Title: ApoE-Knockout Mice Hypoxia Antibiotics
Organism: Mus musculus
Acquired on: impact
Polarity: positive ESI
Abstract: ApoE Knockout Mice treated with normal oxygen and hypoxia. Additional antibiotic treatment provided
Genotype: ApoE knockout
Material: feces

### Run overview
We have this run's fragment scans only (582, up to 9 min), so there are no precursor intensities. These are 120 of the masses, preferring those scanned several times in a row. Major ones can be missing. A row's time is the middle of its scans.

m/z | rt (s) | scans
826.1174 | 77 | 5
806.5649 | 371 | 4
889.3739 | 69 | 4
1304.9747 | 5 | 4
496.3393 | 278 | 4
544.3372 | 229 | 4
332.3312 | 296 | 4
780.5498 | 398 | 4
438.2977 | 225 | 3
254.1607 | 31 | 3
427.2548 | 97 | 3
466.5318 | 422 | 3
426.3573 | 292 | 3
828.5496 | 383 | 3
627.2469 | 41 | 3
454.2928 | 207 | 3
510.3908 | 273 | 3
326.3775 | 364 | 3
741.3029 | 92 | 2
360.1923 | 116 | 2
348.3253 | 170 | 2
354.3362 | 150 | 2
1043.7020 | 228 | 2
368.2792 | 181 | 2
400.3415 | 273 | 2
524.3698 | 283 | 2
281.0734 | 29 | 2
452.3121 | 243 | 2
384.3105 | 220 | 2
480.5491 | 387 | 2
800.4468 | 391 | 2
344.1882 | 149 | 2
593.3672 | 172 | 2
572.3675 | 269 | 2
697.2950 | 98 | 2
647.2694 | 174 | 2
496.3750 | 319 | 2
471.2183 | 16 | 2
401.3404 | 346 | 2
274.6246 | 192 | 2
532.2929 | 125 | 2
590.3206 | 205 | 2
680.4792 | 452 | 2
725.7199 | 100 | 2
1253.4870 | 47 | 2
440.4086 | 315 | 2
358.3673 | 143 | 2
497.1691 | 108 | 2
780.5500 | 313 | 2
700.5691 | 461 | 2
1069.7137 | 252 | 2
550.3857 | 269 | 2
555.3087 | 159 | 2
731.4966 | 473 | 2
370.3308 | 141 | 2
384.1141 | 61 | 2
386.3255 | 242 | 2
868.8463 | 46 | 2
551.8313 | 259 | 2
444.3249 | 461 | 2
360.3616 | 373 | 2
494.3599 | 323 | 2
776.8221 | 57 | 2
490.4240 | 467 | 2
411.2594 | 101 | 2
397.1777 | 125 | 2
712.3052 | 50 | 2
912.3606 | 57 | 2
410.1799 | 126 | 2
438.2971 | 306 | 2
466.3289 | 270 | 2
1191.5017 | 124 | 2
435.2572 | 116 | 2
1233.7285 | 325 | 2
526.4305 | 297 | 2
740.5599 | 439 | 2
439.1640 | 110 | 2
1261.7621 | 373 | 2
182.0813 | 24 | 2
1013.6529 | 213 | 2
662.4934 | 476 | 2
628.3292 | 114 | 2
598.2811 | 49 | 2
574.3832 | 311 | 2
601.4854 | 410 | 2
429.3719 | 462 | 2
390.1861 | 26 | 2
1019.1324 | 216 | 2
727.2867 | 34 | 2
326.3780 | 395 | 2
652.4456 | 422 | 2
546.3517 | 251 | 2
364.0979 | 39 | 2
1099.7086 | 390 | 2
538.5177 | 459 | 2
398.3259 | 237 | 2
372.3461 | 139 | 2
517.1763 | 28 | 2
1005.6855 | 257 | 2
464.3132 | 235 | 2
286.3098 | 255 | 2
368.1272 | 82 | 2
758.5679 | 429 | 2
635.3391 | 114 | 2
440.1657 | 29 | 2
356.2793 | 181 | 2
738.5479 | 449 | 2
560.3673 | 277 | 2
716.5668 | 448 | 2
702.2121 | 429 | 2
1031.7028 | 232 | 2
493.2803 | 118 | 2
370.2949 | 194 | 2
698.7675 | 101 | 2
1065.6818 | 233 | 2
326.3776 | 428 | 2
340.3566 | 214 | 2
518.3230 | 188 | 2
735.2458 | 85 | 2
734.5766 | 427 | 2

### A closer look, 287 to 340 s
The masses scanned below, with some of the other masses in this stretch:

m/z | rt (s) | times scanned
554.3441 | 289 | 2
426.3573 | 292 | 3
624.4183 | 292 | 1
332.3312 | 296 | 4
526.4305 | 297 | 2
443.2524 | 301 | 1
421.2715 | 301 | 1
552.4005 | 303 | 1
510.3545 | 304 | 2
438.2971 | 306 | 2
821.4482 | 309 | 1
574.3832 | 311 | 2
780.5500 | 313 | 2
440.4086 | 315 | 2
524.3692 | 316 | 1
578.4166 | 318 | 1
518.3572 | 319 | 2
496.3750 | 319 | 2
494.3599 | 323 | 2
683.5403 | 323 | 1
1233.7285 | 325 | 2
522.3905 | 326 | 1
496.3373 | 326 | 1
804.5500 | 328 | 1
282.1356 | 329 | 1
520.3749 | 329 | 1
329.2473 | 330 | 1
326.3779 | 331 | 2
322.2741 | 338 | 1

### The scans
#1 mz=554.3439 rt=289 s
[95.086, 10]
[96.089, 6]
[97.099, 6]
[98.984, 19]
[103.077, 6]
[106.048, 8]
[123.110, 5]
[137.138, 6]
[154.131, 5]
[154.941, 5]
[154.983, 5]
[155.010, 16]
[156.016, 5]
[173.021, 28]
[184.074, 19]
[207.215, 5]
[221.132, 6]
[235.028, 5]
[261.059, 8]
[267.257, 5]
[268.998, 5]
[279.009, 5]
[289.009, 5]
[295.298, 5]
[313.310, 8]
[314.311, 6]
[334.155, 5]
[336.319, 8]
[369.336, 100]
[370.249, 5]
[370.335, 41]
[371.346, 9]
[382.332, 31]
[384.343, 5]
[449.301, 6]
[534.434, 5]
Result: Probably LPS 20:0, C26H52NO9P, as [M+H]+. (p = 0.73).
Peak assignments: 95.086: C7H11+ | 98.984: H4O4P+ | 155.010: C3H8O5P+ | 173.021: C3H10O6P+ | 221.132: C17H17+ | 295.298: C20H39O+ | 313.310: C20H41O2+ | 369.336: C23H45O3+ | 382.332: C23H44NO3+ | 449.301: C23H46O6P+

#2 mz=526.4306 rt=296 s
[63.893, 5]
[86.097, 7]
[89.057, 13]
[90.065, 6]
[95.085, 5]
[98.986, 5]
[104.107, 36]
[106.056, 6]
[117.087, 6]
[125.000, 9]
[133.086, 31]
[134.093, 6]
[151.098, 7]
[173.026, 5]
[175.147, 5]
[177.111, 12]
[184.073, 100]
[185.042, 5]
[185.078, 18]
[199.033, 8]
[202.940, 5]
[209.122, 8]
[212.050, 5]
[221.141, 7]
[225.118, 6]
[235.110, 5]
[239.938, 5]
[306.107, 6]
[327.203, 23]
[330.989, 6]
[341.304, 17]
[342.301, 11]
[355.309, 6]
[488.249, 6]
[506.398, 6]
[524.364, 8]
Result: By mass alone: 133.086 C6H13O3+, 104.107 C5H14NO+, 95.085 C7H11+. No formula scored well. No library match.

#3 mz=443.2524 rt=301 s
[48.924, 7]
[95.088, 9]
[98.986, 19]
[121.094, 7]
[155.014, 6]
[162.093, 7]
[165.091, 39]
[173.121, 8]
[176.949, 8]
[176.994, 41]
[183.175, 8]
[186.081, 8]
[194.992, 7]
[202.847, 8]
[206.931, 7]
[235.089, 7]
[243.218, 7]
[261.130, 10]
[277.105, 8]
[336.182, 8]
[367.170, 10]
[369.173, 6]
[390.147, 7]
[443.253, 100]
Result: Tentative composition C21H41NaO6P+. A better scan would help confirm this.

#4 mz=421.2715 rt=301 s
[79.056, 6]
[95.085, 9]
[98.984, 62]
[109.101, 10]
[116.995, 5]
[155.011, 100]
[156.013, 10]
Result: C21H42O6P+; most likely C21H41O6P as [M+H]+. No structure assigned. (p = 0.72).
Peak assignments: 95.085: C7H11+ | 98.984: H4O4P+ | 109.101: C8H13+ | 155.011: C3H8O5P+

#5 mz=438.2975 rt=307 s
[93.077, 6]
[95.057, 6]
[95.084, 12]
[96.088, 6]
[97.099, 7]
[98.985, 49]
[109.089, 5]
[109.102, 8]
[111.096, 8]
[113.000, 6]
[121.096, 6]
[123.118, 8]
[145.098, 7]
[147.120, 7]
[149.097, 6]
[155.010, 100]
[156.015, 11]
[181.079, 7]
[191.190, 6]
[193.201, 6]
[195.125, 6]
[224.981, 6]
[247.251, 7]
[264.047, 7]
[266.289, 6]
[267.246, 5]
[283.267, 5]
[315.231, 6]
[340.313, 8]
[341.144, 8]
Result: Appears at about the same time as scan 4, and the two masses fit one molecule, C21H41O6P, as [M+H]+ there and [M+NH4]+ here. The ion is then C21H45NO6P+.
Peak assignments: 113.000: CH6O4P+ | 155.010: C3H8O5P+

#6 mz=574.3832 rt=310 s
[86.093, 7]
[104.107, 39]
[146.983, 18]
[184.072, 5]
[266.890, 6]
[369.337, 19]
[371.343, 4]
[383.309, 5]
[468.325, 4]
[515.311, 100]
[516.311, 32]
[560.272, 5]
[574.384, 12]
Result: C28H58NNaO7P+; most likely C28H58NO7P as [M+Na]+. No structure assigned. (p = 0.92). Class: Glycerophospholipids.
Peak assignments: 104.107: C5H14NO+ | 369.337: C23H45O3+ | 468.325: C26H47NO4P+ | 515.311: C25H49NaO7P+ loss of C3H9N | 574.384: C28H58NNaO7P+ precursor

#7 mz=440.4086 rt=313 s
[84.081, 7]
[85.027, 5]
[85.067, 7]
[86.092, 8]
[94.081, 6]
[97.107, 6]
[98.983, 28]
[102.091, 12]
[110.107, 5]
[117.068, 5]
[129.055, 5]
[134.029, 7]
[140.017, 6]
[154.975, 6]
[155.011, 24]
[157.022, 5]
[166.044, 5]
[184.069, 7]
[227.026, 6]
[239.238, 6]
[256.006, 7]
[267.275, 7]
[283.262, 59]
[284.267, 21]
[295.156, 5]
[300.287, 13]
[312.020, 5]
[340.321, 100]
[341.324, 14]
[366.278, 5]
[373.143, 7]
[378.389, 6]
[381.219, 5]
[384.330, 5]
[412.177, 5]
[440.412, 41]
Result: Tentative composition C27H54NO3+. (p = 0.66).
Peak assignments: 84.081: C5H10N+ | 102.091: C5H12NO+ | 129.055: C6H9O3+ | 239.238: C16H31O+ | 283.262: C18H35O2+ | 340.321: C21H42NO2+ | 440.412: C27H54NO3+ precursor

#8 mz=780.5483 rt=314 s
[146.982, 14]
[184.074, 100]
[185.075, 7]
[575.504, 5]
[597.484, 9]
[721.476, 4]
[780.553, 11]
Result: Tentative composition C42H80NNaO8P+. (p = 0.62). Class: Glycerophospholipids.
Peak assignments: 146.982: C2H5NaO4P+ | 721.476: C39H71NaO8P+ loss of C3H9N | 780.553: C42H80NNaO8P+ precursor

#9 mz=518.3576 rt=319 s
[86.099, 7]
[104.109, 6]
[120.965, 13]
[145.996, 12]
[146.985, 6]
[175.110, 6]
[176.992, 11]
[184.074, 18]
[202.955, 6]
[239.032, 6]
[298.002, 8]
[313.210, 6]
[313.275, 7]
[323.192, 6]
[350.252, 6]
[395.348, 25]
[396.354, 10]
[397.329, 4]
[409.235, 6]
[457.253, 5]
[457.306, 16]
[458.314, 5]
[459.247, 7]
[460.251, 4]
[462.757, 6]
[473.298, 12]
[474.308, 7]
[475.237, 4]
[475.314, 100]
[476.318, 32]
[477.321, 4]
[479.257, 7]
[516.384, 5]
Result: A weak lead: LPE O-20:0, C25H54NO6P, [M+Na]+. (p = 0.55).
Peak assignments: 146.985: C4H4O4P+ | 176.992: C3H7NaO5P+ | 184.074: C5H15NO4P+ | 313.275: C19H37O3+ | 395.348: C23H48NaO3+ | 457.306: C23H47NaO5P+ loss of C2H7NO | 473.298: C23H47NaO6P+ loss of C2H7N | 475.314: C23H49NaO6P+ loss of C2H5N

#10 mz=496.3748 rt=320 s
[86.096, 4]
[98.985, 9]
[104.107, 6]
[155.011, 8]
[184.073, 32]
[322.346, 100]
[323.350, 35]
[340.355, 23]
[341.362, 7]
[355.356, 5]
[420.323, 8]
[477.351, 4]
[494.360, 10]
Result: Elutes with scan 9, and the two masses fit one molecule, C25H54NO6P, as [M+Na]+ there and [M+H]+ here. The ion is then C25H55NO6P+.
Peak assignments: 86.096: C5H12N+ | 104.107: C5H14NO+ | 184.073: C5H15NO4P+ | 322.346: C22H44N+ | 340.355: C22H46NO+ | 355.356: C23H47O2+ | 420.323: C22H47NO4P+ loss of C3H8O2

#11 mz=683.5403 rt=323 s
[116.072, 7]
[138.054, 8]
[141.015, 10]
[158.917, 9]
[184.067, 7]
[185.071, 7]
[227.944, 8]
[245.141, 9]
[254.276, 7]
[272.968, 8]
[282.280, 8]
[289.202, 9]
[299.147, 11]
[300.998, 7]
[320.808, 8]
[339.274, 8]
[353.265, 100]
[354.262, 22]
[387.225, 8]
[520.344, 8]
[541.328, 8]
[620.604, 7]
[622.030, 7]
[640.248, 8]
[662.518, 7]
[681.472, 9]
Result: The ion is C38H76NaO8+. A better scan would help confirm this. (p = 0.92).
Peak assignments: 141.015: C4H6NaO4+ | 289.202: C15H29O5+ | 353.265: C19H38NaO4+

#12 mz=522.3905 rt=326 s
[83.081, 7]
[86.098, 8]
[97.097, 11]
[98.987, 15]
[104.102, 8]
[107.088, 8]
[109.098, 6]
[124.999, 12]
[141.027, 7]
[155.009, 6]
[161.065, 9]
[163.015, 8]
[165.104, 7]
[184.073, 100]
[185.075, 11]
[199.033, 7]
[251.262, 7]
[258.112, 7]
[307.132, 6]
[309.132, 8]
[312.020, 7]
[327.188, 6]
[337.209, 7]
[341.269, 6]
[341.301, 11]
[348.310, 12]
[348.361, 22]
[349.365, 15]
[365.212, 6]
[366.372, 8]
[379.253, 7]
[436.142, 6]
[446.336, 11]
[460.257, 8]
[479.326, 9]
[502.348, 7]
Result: The ion is C27H57NO6P+. (p = 0.90).
Peak assignments: 124.999: C2H6O4P+ | 155.009: C3H8O5P+ | 163.015: C5H8O4P+ | 184.073: C5H15NO4P+ | 348.361: C24H46N+ | 366.372: C24H48NO+

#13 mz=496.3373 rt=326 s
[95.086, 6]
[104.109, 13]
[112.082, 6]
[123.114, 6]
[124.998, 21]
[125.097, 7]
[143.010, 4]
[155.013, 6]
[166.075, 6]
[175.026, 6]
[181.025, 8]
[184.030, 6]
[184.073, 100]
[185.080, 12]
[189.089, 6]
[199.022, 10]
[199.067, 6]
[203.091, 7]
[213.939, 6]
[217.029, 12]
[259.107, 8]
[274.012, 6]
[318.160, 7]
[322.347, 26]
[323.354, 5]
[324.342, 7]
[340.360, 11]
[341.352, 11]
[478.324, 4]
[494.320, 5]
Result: Tentative composition C24H51NO7P+. (p = 0.83). Class: Glycerophospholipids.
Peak assignments: 95.086: C7H11+ | 143.010: C2H8O5P+ | 181.025: C5H10O5P+ | 184.073: C5H15NO4P+ | 185.080: C9H13O4+ | 322.347: C22H44N+

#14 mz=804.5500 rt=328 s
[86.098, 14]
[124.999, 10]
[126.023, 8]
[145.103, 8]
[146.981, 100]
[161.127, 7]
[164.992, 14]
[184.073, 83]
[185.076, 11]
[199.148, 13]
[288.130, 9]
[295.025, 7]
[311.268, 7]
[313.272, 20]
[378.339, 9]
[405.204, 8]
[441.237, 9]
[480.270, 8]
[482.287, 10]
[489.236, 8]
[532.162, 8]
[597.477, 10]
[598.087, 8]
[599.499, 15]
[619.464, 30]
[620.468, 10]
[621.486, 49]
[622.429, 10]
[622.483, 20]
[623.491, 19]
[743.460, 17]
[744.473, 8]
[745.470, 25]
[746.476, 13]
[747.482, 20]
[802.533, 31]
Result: Tentative composition C44H80NNaO8P+. (p = 0.80). Class: Glycerophospholipids.
Peak assignments: 146.981: C2H5NaO4P+ | 164.992: C2H7NaO5P+ | 199.148: C15H19+ | 313.272: C19H37O3+ | 489.236: C25H39NaO6P+ | 746.476: C40H70NNaO8P+ loss of C4H10 | 747.482: C40H71NNaO8P+•

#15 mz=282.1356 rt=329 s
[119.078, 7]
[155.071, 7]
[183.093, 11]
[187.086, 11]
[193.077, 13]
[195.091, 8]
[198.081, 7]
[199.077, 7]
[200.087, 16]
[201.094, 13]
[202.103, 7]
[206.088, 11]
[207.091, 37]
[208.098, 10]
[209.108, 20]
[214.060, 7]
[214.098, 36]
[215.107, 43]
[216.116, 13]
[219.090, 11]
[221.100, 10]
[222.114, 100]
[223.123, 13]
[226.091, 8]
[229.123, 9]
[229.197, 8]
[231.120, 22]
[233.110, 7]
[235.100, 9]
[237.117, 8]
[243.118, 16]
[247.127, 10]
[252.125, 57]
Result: Neutral losses: CH2O to 252.125, C2H4O2 to 222.114. By mass alone: 155.071 C8H11O3+. No formula scored well. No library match.

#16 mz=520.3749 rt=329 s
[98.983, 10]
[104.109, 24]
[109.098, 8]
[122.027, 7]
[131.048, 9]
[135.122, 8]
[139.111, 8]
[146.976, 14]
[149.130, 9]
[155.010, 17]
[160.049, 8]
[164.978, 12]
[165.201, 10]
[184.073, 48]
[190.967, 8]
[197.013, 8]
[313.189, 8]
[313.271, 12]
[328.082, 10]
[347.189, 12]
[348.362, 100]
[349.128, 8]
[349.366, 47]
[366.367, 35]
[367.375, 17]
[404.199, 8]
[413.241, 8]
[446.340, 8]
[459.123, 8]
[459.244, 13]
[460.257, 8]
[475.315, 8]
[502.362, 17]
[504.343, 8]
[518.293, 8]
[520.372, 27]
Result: Tentative composition C27H55NO6P+.

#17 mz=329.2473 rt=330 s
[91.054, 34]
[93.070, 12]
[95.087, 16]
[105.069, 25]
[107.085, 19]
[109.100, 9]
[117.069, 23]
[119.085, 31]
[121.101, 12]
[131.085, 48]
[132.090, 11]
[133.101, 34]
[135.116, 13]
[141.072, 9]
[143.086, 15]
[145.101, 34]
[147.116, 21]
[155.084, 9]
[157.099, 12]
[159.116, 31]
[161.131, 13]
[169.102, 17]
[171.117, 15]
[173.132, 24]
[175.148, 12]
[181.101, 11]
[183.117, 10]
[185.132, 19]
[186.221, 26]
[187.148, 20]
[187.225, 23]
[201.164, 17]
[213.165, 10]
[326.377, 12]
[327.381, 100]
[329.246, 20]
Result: The ion is C22H33O2+. (p = 1.00).
Peak assignments: 91.054: C7H7+ | 93.070: C7H9+ | 105.069: C8H9+ | 107.085: C8H11+ | 117.069: C9H9+ | 119.085: C9H11+ | 121.101: C9H13+ | 131.085: C10H11+ | 133.101: C10H13+ | 135.116: C10H15+ | 143.086: C11H11+ | 145.101: C11H13+ | 147.116: C11H15+ | 155.084: C12H11+ | 159.116: C12H15+ | 171.117: C13H15+ | 173.132: C13H17+ | 175.148: C13H19+ | 183.117: C14H15+ | 185.132: C14H17+ | 187.148: C14H19+ | 201.164: C15H21+ | 329.246: C22H33O2+ precursor

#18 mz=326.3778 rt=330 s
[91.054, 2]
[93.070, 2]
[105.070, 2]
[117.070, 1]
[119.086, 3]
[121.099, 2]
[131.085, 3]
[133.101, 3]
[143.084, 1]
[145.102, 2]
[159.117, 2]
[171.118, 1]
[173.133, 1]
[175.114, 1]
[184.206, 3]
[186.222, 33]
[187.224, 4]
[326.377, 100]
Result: Tentatively Didecyl-dimethylammonium, CCCCCCCCCC[N+](C)(C)CCCCCCCCCC or a related isomer (C22H48N, [M]+). (p = 0.58). Class: Organonitrogen compounds.
Peak assignments: 184.206: C12H26N+ | 186.222: C12H28N+ | 326.377: C22H48N+ precursor

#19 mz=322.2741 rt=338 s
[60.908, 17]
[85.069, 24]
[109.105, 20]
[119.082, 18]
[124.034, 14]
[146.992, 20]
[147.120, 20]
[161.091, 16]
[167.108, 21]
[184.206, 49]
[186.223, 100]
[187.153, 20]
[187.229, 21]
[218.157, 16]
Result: Tentative composition C20H36NO2+. Some main peaks are unassigned, so the spectrum may be mixed.

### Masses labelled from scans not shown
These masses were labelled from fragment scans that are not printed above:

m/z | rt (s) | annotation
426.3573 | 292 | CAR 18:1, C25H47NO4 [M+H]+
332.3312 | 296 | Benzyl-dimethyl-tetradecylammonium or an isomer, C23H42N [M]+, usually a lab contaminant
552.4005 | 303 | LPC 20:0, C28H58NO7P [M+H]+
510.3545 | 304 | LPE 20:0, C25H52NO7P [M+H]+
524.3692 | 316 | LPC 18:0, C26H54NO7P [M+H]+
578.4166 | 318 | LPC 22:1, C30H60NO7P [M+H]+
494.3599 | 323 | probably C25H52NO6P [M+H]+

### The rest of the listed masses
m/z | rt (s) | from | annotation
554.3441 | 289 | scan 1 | likely LPS 20:0, C26H52NO9P [M+H]+
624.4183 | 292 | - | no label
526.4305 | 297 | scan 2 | no label
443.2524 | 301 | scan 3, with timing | probably [M+Na]+ of the molecule that gives 421.2715 (C21H41O6P)
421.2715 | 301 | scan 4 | probably C21H41O6P [M+H]+
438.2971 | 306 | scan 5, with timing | probably [M+NH4]+ of the molecule that gives 421.2715 (C21H41O6P)
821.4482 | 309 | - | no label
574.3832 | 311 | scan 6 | probably C28H58NO7P [M+Na]+
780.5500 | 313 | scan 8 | tentatively C42H80NNaO8P+
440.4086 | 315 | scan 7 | tentatively C27H54NO3+
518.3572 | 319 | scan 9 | tentatively LPE O-20:0, C25H54NO6P [M+Na]+
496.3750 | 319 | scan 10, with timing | probably [M+H]+ of the molecule that gives 518.3572 (tentatively LPE O-20:0)
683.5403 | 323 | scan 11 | probably C38H76NaO8+
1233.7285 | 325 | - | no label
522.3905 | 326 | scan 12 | C27H57NO6P+
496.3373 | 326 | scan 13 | tentatively C24H51NO7P+
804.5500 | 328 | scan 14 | tentatively C44H80NNaO8P+
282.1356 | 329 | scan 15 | no label
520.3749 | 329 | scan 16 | tentatively C27H55NO6P+
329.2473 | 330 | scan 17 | C22H33O2+
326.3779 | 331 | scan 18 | tentatively Didecyl-dimethylammonium or an isomer, C22H48N [M]+, usually a lab contaminant
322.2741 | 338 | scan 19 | tentatively C20H36NO2+ (the spectrum may be mixed)

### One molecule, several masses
- At 301 s, 3 masses probably come from one molecule, C21H41O6P: 421.2715 [M+H]+, 443.2524 [M+Na]+ and 438.2971 [M+NH4]+.
- At 319 s, 2 masses probably come from one molecule, tentatively LPE O-20:0 (C25H54NO6P): 518.3572 [M+Na]+ and 496.3750 [M+H]+.